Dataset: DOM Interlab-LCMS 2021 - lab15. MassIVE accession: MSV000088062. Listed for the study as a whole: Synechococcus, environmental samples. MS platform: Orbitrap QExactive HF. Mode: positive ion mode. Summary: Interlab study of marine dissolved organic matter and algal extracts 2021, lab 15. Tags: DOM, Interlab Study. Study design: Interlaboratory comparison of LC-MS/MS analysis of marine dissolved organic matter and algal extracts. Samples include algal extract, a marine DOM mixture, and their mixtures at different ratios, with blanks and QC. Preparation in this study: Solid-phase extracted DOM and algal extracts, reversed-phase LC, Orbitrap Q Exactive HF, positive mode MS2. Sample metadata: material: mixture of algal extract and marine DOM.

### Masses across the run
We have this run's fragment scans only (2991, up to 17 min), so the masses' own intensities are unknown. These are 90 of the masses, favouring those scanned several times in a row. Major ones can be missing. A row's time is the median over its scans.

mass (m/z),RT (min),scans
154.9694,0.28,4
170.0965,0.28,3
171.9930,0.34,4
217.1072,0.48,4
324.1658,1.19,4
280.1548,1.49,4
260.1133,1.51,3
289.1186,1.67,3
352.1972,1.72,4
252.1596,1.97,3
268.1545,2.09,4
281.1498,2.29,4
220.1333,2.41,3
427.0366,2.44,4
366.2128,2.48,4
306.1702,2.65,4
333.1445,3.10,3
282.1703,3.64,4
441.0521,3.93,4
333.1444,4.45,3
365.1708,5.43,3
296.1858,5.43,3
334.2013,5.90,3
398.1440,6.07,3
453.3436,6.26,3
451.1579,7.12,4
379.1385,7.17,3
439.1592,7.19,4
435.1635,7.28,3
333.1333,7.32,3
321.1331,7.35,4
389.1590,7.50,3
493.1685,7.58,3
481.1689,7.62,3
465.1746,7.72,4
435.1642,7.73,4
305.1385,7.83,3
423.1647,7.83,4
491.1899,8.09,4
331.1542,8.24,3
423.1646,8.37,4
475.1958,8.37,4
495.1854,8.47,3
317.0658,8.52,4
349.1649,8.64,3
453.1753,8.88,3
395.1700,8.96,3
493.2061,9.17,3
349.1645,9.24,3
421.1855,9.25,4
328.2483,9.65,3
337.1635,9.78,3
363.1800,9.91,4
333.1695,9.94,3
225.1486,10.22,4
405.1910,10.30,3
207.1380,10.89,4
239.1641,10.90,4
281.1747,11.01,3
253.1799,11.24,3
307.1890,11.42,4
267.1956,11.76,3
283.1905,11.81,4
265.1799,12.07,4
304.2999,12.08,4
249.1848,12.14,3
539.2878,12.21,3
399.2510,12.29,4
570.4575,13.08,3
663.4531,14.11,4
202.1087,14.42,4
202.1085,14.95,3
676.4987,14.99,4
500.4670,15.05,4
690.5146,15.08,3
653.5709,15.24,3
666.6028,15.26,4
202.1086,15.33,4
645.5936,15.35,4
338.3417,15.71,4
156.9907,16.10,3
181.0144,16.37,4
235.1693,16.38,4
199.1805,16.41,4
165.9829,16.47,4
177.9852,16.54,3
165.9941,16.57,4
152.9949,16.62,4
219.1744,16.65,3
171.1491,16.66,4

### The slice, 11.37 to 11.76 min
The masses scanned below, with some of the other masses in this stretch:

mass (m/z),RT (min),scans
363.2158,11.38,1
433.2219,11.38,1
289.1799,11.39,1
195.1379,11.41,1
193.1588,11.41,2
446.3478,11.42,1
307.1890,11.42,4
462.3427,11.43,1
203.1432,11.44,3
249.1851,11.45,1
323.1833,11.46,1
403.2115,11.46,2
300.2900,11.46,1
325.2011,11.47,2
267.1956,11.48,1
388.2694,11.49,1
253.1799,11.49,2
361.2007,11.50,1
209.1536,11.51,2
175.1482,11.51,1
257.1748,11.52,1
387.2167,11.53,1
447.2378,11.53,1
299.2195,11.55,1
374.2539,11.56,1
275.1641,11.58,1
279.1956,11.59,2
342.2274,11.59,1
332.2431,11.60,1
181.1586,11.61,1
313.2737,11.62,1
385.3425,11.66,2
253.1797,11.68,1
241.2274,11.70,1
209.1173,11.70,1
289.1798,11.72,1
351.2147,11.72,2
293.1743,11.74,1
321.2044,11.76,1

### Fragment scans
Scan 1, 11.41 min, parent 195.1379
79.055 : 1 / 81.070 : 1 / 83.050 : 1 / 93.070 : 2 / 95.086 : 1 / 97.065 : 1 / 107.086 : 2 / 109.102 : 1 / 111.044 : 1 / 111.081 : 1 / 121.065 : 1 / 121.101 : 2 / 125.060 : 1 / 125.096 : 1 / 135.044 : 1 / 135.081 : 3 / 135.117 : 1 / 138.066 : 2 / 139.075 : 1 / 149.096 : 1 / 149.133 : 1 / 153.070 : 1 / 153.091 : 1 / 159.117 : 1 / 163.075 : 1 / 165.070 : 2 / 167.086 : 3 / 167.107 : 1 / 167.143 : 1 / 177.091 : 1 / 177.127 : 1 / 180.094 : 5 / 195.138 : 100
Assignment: Composition C12H19O2+; not identified further.
Peaks:
- m/z 79.055 C6H7+
- m/z 81.070 C6H9+
- m/z 83.050 C5H7O+
- m/z 93.070 C7H9+
- m/z 95.086 C7H11+
- m/z 97.065 C6H9O+ (C6H10O lost)
- m/z 107.086 C8H11+ (C4H8O2 lost)
- m/z 109.102 C8H13+ (C4H6O2 lost)
- m/z 111.044 C6H7O2+ (C6H12 lost)
- m/z 111.081 C7H11O+ (C5H8O lost)
- m/z 121.065 C8H9O+ (C4H10O lost)
- m/z 121.101 C9H13+ (C3H6O2 lost)
- m/z 125.060 C7H9O2+ (C5H10 lost)
- m/z 125.096 C8H13O+ (C4H6O lost)
- m/z 135.081 C9H11O+ (C3H8O lost)
- m/z 135.117 C10H15+ (C2H4O2 lost)
- m/z 139.075 C8H11O2+ (C4H8 lost)
- m/z 149.096 C10H13O+ (C2H6O lost)
- m/z 149.133 C11H17+ (CH2O2 lost)
- m/z 153.091 C9H13O2+ (C3H6 lost)
- m/z 159.117 C12H15+ (2 H2O lost)
- m/z 167.107 C10H15O2+ (C2H4 lost)
- m/z 167.143 C11H19O+ (CO lost)
- m/z 177.127 C12H17O+ (H2O lost)
- m/z 195.138 C12H19O2+ precursor

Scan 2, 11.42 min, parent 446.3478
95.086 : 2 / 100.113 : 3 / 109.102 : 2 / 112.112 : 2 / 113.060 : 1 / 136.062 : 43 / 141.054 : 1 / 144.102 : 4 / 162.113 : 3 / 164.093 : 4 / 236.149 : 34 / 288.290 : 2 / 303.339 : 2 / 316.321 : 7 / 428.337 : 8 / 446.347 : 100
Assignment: Fragments are those of a lyso-DGTS or lyso-DGTA betaine lipid. Mass fits LDGTS 14:0, C24H47NO6, as [M+H]+.
Peaks:
- m/z 95.086 C7H11+
- m/z 100.113 C6H14N+
- m/z 112.112 C7H14N+
- m/z 136.062 C4H10NO4+
- m/z 144.102 C7H14NO2+
- m/z 162.113 C7H16NO3+
- m/z 164.093 C6H14NO4+
- m/z 236.149 C10H22NO5+
- m/z 288.290 C17H38NO2+
- m/z 316.321 C19H42NO2+
- m/z 428.337 C24H46NO5+ (H2O lost)
- m/z 446.347 C24H48NO6+ precursor

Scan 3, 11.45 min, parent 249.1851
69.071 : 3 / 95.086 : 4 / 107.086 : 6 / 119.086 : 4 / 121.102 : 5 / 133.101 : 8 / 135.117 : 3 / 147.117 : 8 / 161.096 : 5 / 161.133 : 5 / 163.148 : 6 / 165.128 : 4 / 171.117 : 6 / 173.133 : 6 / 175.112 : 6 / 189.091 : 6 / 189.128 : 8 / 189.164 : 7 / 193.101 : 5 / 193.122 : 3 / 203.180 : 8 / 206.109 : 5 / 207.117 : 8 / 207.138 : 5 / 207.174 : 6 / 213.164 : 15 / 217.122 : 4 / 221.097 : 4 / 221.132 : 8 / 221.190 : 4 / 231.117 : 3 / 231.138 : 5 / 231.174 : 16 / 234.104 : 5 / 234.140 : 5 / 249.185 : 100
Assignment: Composition C16H25O2+; not identified further.
Peaks:
- m/z 69.071 C5H9+
- m/z 95.086 C7H11+
- m/z 107.086 C8H11+
- m/z 119.086 C9H11+
- m/z 121.102 C9H13+
- m/z 133.101 C10H13+
- m/z 135.117 C10H15+
- m/z 147.117 C11H15+
- m/z 161.096 C11H13O+ (C5H12O lost)
- m/z 161.133 C12H17+ (C4H8O2 lost)
- m/z 163.148 C12H19+ (C4H6O2 lost)
- m/z 165.128 C11H17O+ (C5H8O lost)
- m/z 171.117 C13H15+
- m/z 173.133 C13H17+ (C3H8O2 lost)
- m/z 175.112 C12H15O+ (C4H10O lost)
- m/z 189.128 C13H17O+ (C3H8O lost)
- m/z 189.164 C14H21+ (C2H4O2 lost)
- m/z 193.122 C12H17O2+ (C4H8 lost)
- m/z 203.180 C15H23+ (CH2O2 lost)
- m/z 207.138 C13H19O2+ (C3H6 lost)
- m/z 207.174 C14H23O+ (C2H2O lost)
- m/z 213.164 C16H21+ (2 H2O lost)
- m/z 221.190 C15H25O+ (CO lost)
- m/z 231.174 C16H23O+ (H2O lost)
- m/z 249.185 C16H25O2+ precursor

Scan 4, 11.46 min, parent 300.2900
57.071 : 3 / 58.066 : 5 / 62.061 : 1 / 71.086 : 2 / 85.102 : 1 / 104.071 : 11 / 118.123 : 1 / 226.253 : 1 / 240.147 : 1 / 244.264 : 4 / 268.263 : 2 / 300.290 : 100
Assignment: Composition C18H38NO2+; not identified further.
Peaks:
- m/z 57.071 C4H9+
- m/z 58.066 C3H8N+
- m/z 62.061 C2H8NO+
- m/z 71.086 C5H11+
- m/z 85.102 C6H13+
- m/z 104.071 C4H10NO2+
- m/z 118.123 C6H16NO+
- m/z 226.253 C15H32N+ (C3H6O2 lost)
- m/z 244.264 C15H34NO+ (C3H4O lost)
- m/z 268.263 C17H34NO+ (CH4O lost)
- m/z 300.290 C18H38NO2+ precursor
Candidates, with the chance of each:
- 0.06 laurcetium, CCCCCCCCCCCC[N+](C)(C)CC(=O)OCC as [M]+
- 0.04 carboxymethyl-dimethyl-tetradecylazanium, CCCCCCCCCCCCCC[N+](C)(C)CC(=O)O as [M+H]+
- 0.90 something else

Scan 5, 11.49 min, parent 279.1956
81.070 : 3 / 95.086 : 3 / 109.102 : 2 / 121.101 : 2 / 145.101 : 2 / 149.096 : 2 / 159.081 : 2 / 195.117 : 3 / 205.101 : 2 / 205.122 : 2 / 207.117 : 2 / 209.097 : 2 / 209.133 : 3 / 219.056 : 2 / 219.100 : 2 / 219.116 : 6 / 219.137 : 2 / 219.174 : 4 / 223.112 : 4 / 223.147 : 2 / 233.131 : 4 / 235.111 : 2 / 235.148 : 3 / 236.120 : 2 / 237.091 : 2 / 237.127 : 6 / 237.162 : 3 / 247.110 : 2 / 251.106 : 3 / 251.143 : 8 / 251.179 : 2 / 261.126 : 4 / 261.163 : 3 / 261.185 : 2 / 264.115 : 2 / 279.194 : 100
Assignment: Mass differences fit C2H4O2 to 219.174. Small ions: 145.101 C11H13+, 121.101 C9H13+, 109.102 C8H13+, 95.086 C7H11+, 81.070 C6H9+.

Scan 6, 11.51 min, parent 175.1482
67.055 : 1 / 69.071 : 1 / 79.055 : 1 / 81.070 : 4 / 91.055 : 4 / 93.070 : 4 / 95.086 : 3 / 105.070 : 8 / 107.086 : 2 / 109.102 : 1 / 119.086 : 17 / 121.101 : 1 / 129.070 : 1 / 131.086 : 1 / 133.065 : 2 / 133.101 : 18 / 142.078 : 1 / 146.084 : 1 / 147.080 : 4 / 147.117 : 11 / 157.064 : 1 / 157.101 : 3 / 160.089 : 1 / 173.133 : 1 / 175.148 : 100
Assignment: Composition C13H19+; not identified further.
Peaks:
- m/z 67.055 C5H7+
- m/z 69.071 C5H9+
- m/z 79.055 C6H7+ (C7H12 lost)
- m/z 81.070 C6H9+ (C7H10 lost)
- m/z 91.055 C7H7+ (C6H12 lost)
- m/z 93.070 C7H9+ (C6H10 lost)
- m/z 95.086 C7H11+ (C6H8 lost)
- m/z 105.070 C8H9+ (C5H10 lost)
- m/z 107.086 C8H11+ (C5H8 lost)
- m/z 109.102 C8H13+ (C5H6 lost)
- m/z 119.086 C9H11+ (C4H8 lost)
- m/z 131.086 C10H11+ (C3H8 lost)
- m/z 133.101 C10H13+ (C3H6 lost)
- m/z 147.117 C11H15+ (C2H4 lost)
- m/z 175.148 C13H19+ precursor
Candidates for C13H20O [M+H-H2O]+, with the chance of each:
- 0.12 2,5,5-trimethyl-1,3,6,7-tetrahydronaphthalen-2-ol, CC1(O)CC=C2C(=CCCC2(C)C)C1
- 0.03 CC1=CC2=CC(O)CC(C)(C)C2CC1 (in silico)
- 0.85 something else

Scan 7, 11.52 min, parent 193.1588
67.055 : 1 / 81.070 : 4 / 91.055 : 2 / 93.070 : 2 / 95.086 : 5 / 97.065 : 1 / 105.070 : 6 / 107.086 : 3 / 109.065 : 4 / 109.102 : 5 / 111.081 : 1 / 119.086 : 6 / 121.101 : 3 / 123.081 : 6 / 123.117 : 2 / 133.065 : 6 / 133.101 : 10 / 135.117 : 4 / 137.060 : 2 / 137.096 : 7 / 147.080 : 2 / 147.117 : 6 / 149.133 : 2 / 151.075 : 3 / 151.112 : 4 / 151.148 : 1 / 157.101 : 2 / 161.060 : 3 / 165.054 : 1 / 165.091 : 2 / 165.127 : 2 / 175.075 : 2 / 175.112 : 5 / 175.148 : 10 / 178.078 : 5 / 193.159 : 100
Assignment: Composition C13H21O+; not identified further.
Peaks:
- m/z 67.055 C5H7+
- m/z 81.070 C6H9+
- m/z 91.055 C7H7+
- m/z 93.070 C7H9+
- m/z 95.086 C7H11+ (C6H10O lost)
- m/z 97.065 C6H9O+ (C7H12 lost)
- m/z 105.070 C8H9+ (C5H12O lost)
- m/z 107.086 C8H11+ (C5H10O lost)
- m/z 109.065 C7H9O+ (C6H12 lost)
- m/z 109.102 C8H13+ (C5H8O lost)
- m/z 111.081 C7H11O+ (C6H10 lost)
- m/z 119.086 C9H11+ (C4H10O lost)
- m/z 121.101 C9H13+ (C4H8O lost)
- m/z 123.081 C8H11O+ (C5H10 lost)
- m/z 123.117 C9H15+ (C4H6O lost)
- m/z 133.101 C10H13+ (C3H8O lost)
- m/z 135.117 C10H15+ (C3H6O lost)
- m/z 137.096 C9H13O+ (C4H8 lost)
- m/z 147.117 C11H15+ (C2H6O lost)
- m/z 149.133 C11H17+ (C2H4O lost)
- m/z 151.112 C10H15O+ (C3H6 lost)
- m/z 151.148 C11H19+ (C2H2O lost)
- m/z 165.127 C11H17O+ (C2H4 lost)
- m/z 175.148 C13H19+ (H2O lost)
- m/z 193.159 C13H21O+ precursor
Candidates, with the chance of each:
- 0.15 Ionone, CC(=O)C=CC1C(C)=CCCC1(C)C as [M+H]+
- 0.04 2-(3-hydroxy-3-methylbutyl)-4,4-dimethylcyclohex-2-en-1-one, CC(C)(O)CCC1=CC(C)(C)CCC1=O as [M+H-H2O]+
- 0.03 2-butyl-4,4-dimethyl-6-methylidenecyclohex-2-en-1-one, C=C1CC(C)(C)C=C(CCCC)C1=O as [M+H]+
- 0.78 something else

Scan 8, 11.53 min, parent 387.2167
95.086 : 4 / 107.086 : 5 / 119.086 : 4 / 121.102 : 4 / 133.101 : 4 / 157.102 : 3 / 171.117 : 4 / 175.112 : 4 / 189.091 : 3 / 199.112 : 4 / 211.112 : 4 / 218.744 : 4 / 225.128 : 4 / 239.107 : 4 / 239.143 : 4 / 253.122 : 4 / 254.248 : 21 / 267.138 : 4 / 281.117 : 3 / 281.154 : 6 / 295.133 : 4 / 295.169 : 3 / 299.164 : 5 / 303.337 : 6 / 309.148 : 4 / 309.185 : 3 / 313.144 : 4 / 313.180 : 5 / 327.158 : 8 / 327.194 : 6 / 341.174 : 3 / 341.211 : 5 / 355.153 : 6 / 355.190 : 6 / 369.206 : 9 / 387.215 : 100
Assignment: Mass differences fit CH2O2 to 341.211. Small ions: 171.117 C13H15+, 157.102 C12H13+, 133.101 C10H13+, 121.102 C9H13+, 119.086 C9H11+, 107.086 C8H11+, 95.086 C7H11+.

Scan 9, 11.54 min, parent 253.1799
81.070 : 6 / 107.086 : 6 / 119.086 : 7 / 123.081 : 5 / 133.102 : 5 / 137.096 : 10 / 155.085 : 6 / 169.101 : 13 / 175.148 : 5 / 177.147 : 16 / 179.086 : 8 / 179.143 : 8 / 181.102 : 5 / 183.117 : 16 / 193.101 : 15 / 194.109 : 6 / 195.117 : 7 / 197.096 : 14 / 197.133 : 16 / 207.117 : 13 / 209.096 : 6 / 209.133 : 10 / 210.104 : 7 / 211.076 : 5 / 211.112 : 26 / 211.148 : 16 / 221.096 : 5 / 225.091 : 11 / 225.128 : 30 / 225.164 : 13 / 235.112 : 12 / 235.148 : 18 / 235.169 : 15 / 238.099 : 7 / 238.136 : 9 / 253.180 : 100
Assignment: Composition C15H25O3+; not identified further.

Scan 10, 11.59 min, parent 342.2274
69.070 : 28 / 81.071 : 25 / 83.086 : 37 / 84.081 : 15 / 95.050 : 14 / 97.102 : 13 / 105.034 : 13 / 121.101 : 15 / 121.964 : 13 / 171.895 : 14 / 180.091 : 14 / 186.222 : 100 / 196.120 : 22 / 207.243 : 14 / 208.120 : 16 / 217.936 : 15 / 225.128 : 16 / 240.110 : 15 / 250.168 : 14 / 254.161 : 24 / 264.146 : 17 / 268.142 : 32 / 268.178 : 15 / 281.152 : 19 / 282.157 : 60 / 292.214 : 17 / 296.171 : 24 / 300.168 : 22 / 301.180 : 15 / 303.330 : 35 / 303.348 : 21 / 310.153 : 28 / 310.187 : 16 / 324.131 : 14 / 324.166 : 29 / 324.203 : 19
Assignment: Ion formula probably C18H32NO5+.

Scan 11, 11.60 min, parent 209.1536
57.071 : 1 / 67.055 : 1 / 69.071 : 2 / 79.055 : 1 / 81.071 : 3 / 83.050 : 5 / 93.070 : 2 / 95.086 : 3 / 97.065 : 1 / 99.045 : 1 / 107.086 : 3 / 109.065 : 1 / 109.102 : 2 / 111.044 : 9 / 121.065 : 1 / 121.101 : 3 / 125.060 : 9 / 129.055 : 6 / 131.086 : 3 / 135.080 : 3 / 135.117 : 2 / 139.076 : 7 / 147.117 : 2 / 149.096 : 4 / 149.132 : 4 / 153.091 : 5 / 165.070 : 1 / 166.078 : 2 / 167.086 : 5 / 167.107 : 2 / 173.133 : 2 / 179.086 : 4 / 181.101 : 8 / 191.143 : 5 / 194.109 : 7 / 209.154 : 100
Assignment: Composition C13H21O2+; not identified further.
Peaks:
- m/z 57.071 C4H9+
- m/z 67.055 C5H7+
- m/z 69.071 C5H9+
- m/z 79.055 C6H7+
- m/z 81.071 C6H9+
- m/z 83.050 C5H7O+
- m/z 93.070 C7H9+
- m/z 95.086 C7H11+
- m/z 97.065 C6H9O+
- m/z 99.045 C5H7O2+
- m/z 107.086 C8H11+
- m/z 109.065 C7H9O+
- m/z 109.102 C8H13+
- m/z 111.044 C6H7O2+ (C7H14 lost)
- m/z 121.065 C8H9O+ (C5H12O lost)
- m/z 121.101 C9H13+ (C4H8O2 lost)
- m/z 125.060 C7H9O2+ (C6H12 lost)
- m/z 131.086 C10H11+
- m/z 135.080 C9H11O+ (C4H10O lost)
- m/z 135.117 C10H15+ (C3H6O2 lost)
- m/z 139.076 C8H11O2+ (C5H10 lost)
- m/z 147.117 C11H15+ (C2H6O2 lost)
- m/z 149.096 C10H13O+ (C3H8O lost)
- m/z 149.132 C11H17+ (C2H4O2 lost)
- m/z 153.091 C9H13O2+ (C4H8 lost)
- m/z 167.107 C10H15O2+ (C3H6 lost)
- m/z 173.133 C13H17+ (2 H2O lost)
- m/z 191.143 C13H19O+ (H2O lost)
- m/z 209.154 C13H21O2+ precursor

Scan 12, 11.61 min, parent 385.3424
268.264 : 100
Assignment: Composition C22H45N2O3+; not identified further.
Peaks:
- m/z 268.264 C17H34NO+
Candidates for C22H45N2O3 [M]+, with the chance of each:
- 0.10 CCCCCCCCCCCCCC(=O)NCCC[N+](C)(C)CC(=O)OC
- 0.90 something else

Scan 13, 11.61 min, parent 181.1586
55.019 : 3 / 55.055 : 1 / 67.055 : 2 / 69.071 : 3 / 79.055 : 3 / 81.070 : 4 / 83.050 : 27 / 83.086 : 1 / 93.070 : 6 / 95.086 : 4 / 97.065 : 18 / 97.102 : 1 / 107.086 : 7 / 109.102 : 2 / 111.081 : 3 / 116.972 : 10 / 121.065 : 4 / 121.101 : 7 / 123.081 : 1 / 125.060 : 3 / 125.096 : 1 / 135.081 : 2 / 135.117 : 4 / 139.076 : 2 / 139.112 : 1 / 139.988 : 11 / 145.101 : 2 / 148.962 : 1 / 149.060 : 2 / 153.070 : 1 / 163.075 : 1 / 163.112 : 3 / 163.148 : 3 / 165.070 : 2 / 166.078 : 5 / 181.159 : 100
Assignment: Composition C12H21O+; not identified further.
Peaks:
- m/z 55.019 C3H3O+
- m/z 67.055 C5H7+
- m/z 69.071 C5H9+
- m/z 79.055 C6H7+
- m/z 81.070 C6H9+
- m/z 83.050 C5H7O+ (C7H14 lost)
- m/z 83.086 C6H11+ (C6H10O lost)
- m/z 93.070 C7H9+ (C5H12O lost)
- m/z 95.086 C7H11+ (C5H10O lost)
- m/z 97.065 C6H9O+ (C6H12 lost)
- m/z 97.102 C7H13+ (C5H8O lost)
- m/z 107.086 C8H11+ (C4H10O lost)
- m/z 109.102 C8H13+ (C4H8O lost)
- m/z 111.081 C7H11O+ (C5H10 lost)
- m/z 121.101 C9H13+ (C3H8O lost)
- m/z 123.081 C8H11O+ (C4H10 lost)
- m/z 125.096 C8H13O+ (C4H8 lost)
- m/z 135.117 C10H15+ (C2H6O lost)
- m/z 163.148 C12H19+ (H2O lost)
- m/z 181.159 C12H21O+ precursor

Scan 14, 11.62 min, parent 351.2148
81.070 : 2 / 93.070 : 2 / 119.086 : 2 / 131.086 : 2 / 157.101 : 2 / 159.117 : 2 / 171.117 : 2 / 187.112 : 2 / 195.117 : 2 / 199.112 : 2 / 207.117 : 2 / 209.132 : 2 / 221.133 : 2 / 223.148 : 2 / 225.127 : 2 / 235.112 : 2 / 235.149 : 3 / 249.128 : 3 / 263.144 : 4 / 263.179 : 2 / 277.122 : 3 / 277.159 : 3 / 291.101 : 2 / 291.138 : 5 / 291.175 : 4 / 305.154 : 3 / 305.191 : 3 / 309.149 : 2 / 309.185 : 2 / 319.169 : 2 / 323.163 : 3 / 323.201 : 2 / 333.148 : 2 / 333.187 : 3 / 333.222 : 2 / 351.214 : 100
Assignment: Reads as calcium adduct ion (CaC18H35N2S+).

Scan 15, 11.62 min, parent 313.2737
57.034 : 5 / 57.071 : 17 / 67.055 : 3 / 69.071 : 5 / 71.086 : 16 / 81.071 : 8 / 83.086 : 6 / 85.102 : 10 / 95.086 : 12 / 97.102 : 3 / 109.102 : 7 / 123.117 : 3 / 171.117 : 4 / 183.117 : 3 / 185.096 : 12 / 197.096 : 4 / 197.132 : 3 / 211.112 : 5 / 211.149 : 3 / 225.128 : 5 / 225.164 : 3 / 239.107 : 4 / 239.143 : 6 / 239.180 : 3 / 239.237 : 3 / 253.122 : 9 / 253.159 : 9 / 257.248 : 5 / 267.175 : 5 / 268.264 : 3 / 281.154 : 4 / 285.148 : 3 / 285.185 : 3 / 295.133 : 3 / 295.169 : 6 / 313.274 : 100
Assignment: A weak lead: MG 16:0, C19H38O4, [M+H-H2O]+.

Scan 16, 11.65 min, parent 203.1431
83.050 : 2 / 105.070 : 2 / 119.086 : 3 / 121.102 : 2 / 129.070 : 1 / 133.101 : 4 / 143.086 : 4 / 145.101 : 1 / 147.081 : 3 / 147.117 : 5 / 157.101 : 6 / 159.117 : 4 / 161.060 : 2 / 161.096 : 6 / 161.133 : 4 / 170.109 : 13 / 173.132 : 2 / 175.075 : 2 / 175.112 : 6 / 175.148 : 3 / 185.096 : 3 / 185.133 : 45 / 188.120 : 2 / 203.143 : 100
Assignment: Composition C14H19O+; not identified further.
Peaks:
- m/z 83.050 C5H7O+
- m/z 119.086 C9H11+ (C5H8O lost)
- m/z 133.101 C10H13+ (C4H6O lost)
- m/z 143.086 C11H11+ (C3H8O lost)
- m/z 147.081 C10H11O+ (C4H8 lost)
- m/z 147.117 C11H15+ (C3H4O lost)
- m/z 157.101 C12H13+ (C2H6O lost)
- m/z 159.117 C12H15+ (C2H4O lost)
- m/z 161.096 C11H13O+ (C3H6 lost)
- m/z 161.133 C12H17+ (C2H2O lost)
- m/z 170.109 C13H14+•
- m/z 173.132 C13H17+ (CH2O lost)
- m/z 175.112 C12H15O+ (C2H4 lost)
- m/z 175.148 C13H19+ (CO lost)
- m/z 185.133 C14H17+ (H2O lost)
- m/z 203.143 C14H19O+ precursor

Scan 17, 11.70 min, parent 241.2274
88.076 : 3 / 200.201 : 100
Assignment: Composition C14H29N2O+; not identified further.
Peaks:
- m/z 200.201 C12H26NO+ (C2H3N lost)

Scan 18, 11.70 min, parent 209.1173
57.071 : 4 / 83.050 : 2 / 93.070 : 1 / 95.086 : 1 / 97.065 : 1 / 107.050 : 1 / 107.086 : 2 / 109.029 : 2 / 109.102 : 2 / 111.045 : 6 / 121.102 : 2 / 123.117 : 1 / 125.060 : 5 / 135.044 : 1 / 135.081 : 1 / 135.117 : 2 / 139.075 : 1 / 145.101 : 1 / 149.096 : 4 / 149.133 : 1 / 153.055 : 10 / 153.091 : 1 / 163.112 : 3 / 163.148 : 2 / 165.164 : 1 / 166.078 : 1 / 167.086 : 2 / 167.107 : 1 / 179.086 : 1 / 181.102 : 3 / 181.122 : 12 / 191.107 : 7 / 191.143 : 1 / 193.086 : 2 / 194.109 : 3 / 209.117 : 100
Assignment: Composition C12H17O3+; not identified further.
Peaks:
- m/z 57.071 C4H9+
- m/z 83.050 C5H7O+
- m/z 93.070 C7H9+
- m/z 95.086 C7H11+
- m/z 97.065 C6H9O+
- m/z 107.050 C7H7O+
- m/z 107.086 C8H11+
- m/z 109.029 C6H5O2+
- m/z 109.102 C8H13+
- m/z 111.045 C6H7O2+ (C6H10O lost)
- m/z 121.102 C9H13+ (C3H4O3 lost)
- m/z 123.117 C9H15+ (C3H2O3 lost)
- m/z 125.060 C7H9O2+ (C5H8O lost)
- m/z 135.044 C8H7O2+ (C4H10O lost)
- m/z 135.081 C9H11O+ (C3H6O2 lost)
- m/z 135.117 C10H15+ (C2H2O3 lost)
- m/z 139.075 C8H11O2+ (C4H6O lost)
- m/z 145.101 C11H13+ (CH2O2 + H2O lost)
- m/z 149.096 C10H13O+ (C2H4O2 lost)
- m/z 153.055 C8H9O3+ (C4H8 lost)
- m/z 153.091 C9H13O2+ (C3H4O lost)
- m/z 163.112 C11H15O+ (CH2O2 lost)
- m/z 167.107 C10H15O2+ (C2H2O lost)
- m/z 181.122 C11H17O2+ (CO lost)
- m/z 191.107 C12H15O2+ (H2O lost)
- m/z 193.086 C11H13O3+ (CH4 lost)
- m/z 209.117 C12H17O3+ precursor

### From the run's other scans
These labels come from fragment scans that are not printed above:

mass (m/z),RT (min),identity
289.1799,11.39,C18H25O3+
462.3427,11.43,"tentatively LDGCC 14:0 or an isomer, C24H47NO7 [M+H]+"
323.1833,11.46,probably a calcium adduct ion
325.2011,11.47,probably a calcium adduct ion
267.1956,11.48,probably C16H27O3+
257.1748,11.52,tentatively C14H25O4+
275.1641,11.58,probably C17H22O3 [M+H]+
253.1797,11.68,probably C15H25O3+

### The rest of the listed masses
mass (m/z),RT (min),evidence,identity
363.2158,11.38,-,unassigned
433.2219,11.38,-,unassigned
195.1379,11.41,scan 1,C12H19O2+
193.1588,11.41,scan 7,C13H21O+
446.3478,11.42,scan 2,"LDGTS 14:0, C24H47NO6 [M+H]+"
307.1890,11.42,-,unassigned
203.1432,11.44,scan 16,C14H19O+
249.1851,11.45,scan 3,C16H25O2+
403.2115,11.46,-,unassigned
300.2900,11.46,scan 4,C18H38NO2+
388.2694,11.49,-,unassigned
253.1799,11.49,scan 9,probably C15H25O3+
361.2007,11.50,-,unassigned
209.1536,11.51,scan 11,C13H21O2+
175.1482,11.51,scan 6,C13H19+
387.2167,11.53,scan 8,unassigned
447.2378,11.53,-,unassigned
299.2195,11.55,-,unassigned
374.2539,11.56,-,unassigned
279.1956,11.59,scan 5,unassigned
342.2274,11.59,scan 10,tentatively C18H32NO5+
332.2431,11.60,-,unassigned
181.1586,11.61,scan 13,C12H21O+
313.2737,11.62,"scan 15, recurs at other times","tentatively MG 16:0, C19H38O4 [M+H-H2O]+ (perhaps background, or a peak's tail)"
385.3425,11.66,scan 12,C22H45N2O3+
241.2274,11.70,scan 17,C14H29N2O+
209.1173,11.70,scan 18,C12H17O3+
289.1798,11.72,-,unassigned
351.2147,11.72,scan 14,probably a calcium adduct ion
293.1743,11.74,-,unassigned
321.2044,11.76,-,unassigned